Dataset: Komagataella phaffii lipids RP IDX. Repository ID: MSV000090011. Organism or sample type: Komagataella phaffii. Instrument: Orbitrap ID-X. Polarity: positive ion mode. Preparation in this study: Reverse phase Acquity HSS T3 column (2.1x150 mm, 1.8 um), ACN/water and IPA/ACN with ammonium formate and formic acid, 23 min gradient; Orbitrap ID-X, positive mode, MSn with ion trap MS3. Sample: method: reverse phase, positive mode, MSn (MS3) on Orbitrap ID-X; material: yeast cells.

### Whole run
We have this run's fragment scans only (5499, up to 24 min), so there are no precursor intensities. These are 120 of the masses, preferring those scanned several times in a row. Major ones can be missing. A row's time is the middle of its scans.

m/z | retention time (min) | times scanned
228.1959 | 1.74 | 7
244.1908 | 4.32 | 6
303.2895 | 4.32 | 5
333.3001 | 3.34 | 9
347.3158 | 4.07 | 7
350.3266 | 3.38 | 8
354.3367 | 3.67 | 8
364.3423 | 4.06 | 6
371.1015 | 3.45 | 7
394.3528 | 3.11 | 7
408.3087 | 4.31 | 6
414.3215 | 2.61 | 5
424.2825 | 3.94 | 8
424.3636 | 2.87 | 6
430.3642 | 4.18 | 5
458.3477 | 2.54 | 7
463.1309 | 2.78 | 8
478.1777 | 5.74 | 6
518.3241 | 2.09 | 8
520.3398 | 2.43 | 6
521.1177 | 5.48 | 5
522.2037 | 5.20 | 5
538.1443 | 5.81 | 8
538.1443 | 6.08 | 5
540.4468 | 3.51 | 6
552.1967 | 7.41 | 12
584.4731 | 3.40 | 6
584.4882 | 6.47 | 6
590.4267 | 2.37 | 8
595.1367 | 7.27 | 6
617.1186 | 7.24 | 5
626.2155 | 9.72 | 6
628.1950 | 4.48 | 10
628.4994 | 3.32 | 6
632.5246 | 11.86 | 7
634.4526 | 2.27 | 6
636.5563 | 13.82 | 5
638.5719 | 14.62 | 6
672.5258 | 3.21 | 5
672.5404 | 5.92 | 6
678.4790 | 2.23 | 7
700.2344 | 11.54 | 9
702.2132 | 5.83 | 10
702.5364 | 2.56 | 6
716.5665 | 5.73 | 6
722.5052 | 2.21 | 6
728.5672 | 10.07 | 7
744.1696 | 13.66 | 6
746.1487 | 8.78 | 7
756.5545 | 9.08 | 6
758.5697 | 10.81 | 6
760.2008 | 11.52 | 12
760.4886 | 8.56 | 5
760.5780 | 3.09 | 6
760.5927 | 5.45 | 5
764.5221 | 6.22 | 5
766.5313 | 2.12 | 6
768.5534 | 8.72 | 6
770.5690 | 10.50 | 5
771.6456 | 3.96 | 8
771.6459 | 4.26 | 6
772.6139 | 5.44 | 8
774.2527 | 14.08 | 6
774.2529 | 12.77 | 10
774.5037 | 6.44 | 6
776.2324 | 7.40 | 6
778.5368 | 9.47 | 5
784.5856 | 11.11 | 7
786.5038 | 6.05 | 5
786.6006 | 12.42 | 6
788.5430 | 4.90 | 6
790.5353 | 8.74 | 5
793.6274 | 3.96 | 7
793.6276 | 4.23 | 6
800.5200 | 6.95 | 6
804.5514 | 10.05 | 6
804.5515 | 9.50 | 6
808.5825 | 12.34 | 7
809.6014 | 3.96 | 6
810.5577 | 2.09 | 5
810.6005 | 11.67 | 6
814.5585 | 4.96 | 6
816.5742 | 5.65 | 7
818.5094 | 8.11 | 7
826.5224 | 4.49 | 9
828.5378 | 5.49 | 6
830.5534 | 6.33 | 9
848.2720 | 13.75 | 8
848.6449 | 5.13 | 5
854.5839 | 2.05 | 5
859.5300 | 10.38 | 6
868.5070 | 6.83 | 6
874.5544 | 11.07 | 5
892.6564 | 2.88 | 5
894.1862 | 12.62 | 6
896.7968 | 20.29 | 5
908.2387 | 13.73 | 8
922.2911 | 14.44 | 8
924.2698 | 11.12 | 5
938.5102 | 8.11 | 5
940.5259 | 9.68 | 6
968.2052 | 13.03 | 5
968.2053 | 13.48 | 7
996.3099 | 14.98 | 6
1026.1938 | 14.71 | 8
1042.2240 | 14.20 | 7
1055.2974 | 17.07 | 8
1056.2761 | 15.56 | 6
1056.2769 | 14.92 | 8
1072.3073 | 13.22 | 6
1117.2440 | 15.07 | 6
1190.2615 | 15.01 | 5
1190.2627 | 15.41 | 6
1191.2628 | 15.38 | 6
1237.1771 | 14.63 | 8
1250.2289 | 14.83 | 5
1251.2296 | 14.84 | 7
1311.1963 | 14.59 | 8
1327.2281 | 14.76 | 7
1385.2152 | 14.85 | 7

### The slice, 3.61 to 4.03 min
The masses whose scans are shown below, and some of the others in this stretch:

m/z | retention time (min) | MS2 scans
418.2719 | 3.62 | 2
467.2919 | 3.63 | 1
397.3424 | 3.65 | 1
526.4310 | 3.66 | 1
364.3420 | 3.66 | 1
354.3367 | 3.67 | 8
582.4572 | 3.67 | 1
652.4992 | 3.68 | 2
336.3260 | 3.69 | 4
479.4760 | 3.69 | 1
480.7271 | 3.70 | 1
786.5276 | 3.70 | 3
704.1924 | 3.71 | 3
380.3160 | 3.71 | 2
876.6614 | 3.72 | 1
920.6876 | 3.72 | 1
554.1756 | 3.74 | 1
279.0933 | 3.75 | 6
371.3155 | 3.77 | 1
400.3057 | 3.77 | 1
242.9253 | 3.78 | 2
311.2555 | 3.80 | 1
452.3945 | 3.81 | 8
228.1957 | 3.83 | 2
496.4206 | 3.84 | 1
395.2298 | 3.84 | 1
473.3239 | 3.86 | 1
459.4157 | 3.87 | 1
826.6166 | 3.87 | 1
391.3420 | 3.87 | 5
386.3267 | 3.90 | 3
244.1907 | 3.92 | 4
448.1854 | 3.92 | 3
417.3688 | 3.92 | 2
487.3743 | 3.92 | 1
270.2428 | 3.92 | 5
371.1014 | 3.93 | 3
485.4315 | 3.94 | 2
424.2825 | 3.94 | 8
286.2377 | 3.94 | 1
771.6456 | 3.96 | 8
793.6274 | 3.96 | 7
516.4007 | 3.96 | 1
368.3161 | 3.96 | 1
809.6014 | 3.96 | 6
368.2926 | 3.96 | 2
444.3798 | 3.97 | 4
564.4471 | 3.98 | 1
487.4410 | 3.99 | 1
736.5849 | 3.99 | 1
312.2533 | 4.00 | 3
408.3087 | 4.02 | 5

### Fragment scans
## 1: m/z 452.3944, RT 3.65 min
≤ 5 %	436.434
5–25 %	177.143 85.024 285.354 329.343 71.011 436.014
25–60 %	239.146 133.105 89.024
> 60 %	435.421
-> Ion formula C24H54NO6+; adduct and structure open. This scan alone may not settle the call. Much of the strong signal is not assigned to this ion.

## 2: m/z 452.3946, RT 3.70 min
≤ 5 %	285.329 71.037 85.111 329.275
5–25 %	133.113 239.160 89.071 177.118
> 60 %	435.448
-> Ion formula C24H54NO6+; adduct and structure open. This scan alone may not settle the call. Much of the strong signal is not assigned to this ion.

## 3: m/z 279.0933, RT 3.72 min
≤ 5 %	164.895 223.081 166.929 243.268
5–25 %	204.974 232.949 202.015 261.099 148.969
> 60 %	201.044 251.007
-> Best ion formula, uncertain: C18H16OP+. Much of the strong signal is not assigned to this ion.

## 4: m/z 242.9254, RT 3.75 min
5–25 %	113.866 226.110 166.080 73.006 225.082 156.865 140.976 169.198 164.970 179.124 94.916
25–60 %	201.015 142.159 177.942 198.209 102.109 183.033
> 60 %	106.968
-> No annotation.

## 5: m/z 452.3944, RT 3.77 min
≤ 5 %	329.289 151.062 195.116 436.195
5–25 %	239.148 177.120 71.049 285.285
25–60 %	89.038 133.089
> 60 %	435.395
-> Ion formula C24H54NO6+; adduct and structure open. This scan alone may not settle the call.

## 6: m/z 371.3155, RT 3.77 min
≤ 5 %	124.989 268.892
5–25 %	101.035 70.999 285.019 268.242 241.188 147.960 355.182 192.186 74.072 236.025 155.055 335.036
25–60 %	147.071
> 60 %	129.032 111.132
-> Ion formula C22H43O4+; adduct and structure open. This scan alone may not settle the call. Much of the strong signal is not assigned to this ion.

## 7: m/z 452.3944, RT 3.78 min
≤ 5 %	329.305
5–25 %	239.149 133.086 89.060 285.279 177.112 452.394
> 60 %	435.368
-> [M+NH4]+ of C24H50O6; a weak lead is CCCCCCCCCCCCCCOCCOCCOCCOCCOCCO or something close to it. (p = 0.64).
Assigned peaks: 239.149 C10H23O6+ | 435.368 C24H51O6+ (loss of NH3) | 452.394 C24H54NO6+ (precursor)

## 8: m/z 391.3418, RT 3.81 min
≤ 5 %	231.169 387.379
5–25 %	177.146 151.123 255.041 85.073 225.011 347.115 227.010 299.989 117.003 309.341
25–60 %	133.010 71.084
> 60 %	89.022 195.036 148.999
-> Ion formula C22H47O5+; adduct and structure open. This scan alone may not settle the call. Much of the strong signal is not assigned to this ion.

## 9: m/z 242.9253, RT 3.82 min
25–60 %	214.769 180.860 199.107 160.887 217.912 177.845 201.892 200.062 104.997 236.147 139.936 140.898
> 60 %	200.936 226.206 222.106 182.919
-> Likely inorganic or metal-containing ion. (p = 0.65)

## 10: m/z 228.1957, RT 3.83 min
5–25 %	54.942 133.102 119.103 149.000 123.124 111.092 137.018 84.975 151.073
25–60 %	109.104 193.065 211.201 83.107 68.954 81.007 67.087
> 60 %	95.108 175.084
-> Best ion formula, uncertain: C13H26NO2+. Much of the strong signal is not assigned to this ion.

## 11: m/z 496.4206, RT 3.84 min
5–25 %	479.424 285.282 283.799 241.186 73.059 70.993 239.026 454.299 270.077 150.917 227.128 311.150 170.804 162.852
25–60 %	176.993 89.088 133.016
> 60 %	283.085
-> Ion formula C26H58NO7+; adduct and structure open. This scan alone may not settle the call. Much of the strong signal is not assigned to this ion.

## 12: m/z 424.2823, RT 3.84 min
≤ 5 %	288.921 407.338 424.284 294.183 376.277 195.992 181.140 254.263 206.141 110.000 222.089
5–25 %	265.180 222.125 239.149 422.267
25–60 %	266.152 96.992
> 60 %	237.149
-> Candidate ion formulas, none certain: C20H43NO6P+ 0.75. Top candidate: [M+H]+ of C20H42NO6P. Under C20H43NO6P+: fragments: 266.152 C11H25NO4P+, 222.125 C9H21NO3P+, 96.992 C4HO3+.

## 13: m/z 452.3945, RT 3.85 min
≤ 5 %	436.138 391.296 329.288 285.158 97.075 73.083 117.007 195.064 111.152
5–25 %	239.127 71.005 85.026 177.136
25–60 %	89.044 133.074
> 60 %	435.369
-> Ion formula C24H54NO6+; adduct and structure open. This scan alone may not settle the call.

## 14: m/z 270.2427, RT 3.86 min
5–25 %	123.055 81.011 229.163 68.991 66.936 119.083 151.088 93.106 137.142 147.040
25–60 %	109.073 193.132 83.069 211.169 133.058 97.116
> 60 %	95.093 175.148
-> Best ion formula, uncertain: C16H32NO2+. Much of the strong signal is not assigned to this ion.

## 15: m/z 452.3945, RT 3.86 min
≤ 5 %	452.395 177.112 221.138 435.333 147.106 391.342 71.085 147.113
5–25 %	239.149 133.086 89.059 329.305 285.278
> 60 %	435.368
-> [M+NH4]+ of C24H50O6; a weak lead is CCCCCCCCCCCCCCOCCOCCOCCOCCOCCO or something close to it. (p = 0.63).
Assigned peaks: 239.149 C10H23O6+ | 435.368 C24H51O6+ (loss of NH3) | 452.395 C24H54NO6+ (precursor)

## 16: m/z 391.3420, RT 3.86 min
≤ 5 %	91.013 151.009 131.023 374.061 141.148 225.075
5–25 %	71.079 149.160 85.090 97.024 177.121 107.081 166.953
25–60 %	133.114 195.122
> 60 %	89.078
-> Ion formula C22H47O5+; adduct and structure open. This scan alone may not settle the call. Much of the strong signal is not assigned to this ion.

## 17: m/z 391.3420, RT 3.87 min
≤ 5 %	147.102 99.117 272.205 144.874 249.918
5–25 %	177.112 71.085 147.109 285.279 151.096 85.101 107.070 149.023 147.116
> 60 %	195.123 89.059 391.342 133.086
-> [M+H]+ of C22H46O5; probably 2-[2-[2-(2-tetradecoxyethoxy)ethoxy]ethoxy]ethanol, CCCCCCCCCCCCCCOCCOCCOCCOCCO or a near isomer. (p = 0.70).
Assigned peaks: 71.085 C5H11+ | 85.101 C6H13+ | 107.070 C4H11O3+ | 147.102 C7H15O3+ | 147.116 C11H15+ | 151.096 C6H15O4+ | 195.123 C8H19O5+ | 285.279 C18H37O2+ | 391.342 C22H47O5+ (precursor)

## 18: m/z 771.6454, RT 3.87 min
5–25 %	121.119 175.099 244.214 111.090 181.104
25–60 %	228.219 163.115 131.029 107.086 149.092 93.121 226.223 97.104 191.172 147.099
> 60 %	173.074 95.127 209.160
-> Low-mass fragments fit 149.092 C5H13N2O3+.

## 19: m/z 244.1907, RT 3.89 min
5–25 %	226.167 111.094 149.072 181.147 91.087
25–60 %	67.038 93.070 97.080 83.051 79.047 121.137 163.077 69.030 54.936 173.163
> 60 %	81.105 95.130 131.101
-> Best ion formula, uncertain: C13H26NO3+. This scan alone may not settle the call. Much of the strong signal is not assigned to this ion.

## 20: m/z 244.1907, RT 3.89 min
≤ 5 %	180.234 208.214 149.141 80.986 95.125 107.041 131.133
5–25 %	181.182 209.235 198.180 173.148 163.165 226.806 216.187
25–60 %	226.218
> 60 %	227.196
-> Likely formula C13H25NO3 ([M+H]+, ion C13H26NO3+). Much of the strong signal is not assigned to this ion.

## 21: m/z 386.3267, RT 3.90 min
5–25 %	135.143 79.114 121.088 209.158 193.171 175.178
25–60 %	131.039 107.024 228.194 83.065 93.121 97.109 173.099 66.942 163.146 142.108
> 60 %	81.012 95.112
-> Low-mass fragments fit 142.108 C5H12N5+.

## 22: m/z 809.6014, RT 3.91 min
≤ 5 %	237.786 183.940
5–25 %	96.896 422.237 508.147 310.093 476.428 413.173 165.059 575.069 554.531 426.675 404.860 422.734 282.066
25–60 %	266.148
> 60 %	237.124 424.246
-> Probably PS 36:0, C42H82NO10P, as [M+NH4]+. (p = 0.83).
Assigned peaks: 237.124 C10H22O4P+ | 424.246 C19H39NO7P+

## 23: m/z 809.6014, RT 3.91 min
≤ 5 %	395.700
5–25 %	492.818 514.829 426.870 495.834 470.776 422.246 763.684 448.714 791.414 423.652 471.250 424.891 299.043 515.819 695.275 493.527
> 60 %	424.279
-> Best ion formula, uncertain: C42H86N2O10P+.

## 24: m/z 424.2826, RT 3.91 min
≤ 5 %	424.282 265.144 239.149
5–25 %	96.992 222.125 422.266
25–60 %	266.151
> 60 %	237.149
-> Candidate ion formulas, none certain: C20H43NO6P+ 0.47.

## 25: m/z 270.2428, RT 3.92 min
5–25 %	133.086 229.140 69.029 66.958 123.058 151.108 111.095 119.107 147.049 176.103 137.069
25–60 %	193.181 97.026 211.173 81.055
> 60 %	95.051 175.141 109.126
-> Best ion formula, uncertain: C16H32NO2+. Much of the strong signal is not assigned to this ion.

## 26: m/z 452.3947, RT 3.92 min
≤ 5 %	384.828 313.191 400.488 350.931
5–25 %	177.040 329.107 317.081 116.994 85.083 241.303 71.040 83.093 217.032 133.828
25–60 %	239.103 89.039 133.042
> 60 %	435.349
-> Ion formula C24H54NO6+; adduct and structure open. This scan alone may not settle the call. Much of the strong signal is not assigned to this ion.

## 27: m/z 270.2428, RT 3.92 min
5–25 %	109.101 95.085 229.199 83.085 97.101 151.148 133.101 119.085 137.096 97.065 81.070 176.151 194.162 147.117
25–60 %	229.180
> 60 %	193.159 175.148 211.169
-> Ion formula C16H32NO2+; adduct and structure open. (p = 0.99).
Assigned peaks: 81.070 C6H9+ | 83.085 C6H11+ | 95.085 C7H11+ | 97.065 C6H9O+ | 97.101 C7H13+ | 109.101 C8H13+ | 119.085 C9H11+ | 133.101 C10H13+ | 137.096 C9H13O+ | 147.117 C11H15+ | 151.148 C11H19+ | 175.148 C13H19+ | 193.159 C13H21O+ | 211.169 C13H23O2+ (loss of C3H9N)

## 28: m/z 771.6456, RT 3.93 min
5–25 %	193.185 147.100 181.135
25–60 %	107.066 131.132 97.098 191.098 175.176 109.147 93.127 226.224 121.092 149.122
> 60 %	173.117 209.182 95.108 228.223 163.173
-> Low-mass fragments fit 173.117 C9H17O3+.

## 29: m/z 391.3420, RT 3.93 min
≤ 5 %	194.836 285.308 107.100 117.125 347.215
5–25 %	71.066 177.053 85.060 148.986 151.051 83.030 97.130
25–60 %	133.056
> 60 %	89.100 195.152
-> Ion formula C22H47O5+; adduct and structure open. This scan alone may not settle the call. Much of the strong signal is not assigned to this ion.

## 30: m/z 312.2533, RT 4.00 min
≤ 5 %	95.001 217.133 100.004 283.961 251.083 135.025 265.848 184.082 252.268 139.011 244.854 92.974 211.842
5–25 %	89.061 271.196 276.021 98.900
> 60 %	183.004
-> Best ion formula, uncertain: C18H34NO3+. This ion alone may not settle the call.

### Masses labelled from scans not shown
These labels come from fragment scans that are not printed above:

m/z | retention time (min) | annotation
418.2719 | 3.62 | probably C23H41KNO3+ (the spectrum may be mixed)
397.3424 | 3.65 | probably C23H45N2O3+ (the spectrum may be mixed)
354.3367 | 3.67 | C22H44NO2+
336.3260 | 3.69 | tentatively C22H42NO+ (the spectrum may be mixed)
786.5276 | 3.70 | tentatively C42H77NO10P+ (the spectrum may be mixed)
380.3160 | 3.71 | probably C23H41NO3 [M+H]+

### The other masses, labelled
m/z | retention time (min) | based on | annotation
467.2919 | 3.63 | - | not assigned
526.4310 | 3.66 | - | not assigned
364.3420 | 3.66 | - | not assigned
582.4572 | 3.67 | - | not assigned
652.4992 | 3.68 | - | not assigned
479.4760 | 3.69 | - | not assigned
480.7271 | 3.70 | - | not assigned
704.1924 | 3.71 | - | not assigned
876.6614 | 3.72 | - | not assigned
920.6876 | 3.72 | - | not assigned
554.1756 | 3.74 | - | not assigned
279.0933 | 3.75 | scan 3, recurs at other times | tentatively C18H16OP+ (the spectrum may be mixed) (perhaps background, or a peak's tail)
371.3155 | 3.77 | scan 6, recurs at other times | probably C22H43O4+ (the spectrum may be mixed) (perhaps background, or a peak's tail)
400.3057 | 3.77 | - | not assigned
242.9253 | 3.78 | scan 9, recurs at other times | probably an inorganic or metal-containing ion (perhaps background, or a peak's tail)
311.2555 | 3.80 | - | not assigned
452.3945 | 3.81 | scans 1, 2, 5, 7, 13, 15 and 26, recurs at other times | tentatively CCCCCCCCCCCCCCOCCOCCOCCOCCOCCO or an isomer, C24H50O6 [M+NH4]+, usually a lab contaminant (perhaps background, or a peak's tail)
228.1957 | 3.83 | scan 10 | tentatively C13H26NO2+ (the spectrum may be mixed)
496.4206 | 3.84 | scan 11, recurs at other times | probably C26H58NO7+ (the spectrum may be mixed) (perhaps background, or a peak's tail)
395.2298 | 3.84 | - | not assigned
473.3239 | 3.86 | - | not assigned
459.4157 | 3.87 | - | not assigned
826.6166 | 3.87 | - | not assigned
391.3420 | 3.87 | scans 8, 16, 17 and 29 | likely 2-[2-[2-(2-tetradecoxyethoxy)ethoxy]ethoxy]ethanol or an isomer, C22H46O5 [M+H]+, usually a lab contaminant
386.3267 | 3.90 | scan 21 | not assigned
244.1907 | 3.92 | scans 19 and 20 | probably C13H25NO3 [M+H]+ (the spectrum may be mixed)
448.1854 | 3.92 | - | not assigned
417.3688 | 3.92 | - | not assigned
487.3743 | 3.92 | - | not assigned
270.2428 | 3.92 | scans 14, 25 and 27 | tentatively C16H32NO2+ (the spectrum may be mixed)
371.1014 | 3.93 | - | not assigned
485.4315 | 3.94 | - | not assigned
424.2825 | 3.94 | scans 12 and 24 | not assigned
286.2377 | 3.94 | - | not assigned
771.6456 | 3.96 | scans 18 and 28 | not assigned
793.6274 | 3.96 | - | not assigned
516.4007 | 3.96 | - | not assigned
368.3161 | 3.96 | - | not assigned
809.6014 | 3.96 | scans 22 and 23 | likely PS 36:0, C42H82NO10P [M+NH4]+
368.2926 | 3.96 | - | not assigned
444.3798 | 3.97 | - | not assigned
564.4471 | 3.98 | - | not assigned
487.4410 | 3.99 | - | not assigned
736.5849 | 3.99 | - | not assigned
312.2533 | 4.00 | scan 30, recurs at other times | tentatively C18H34NO3+ (perhaps background, or a peak's tail)
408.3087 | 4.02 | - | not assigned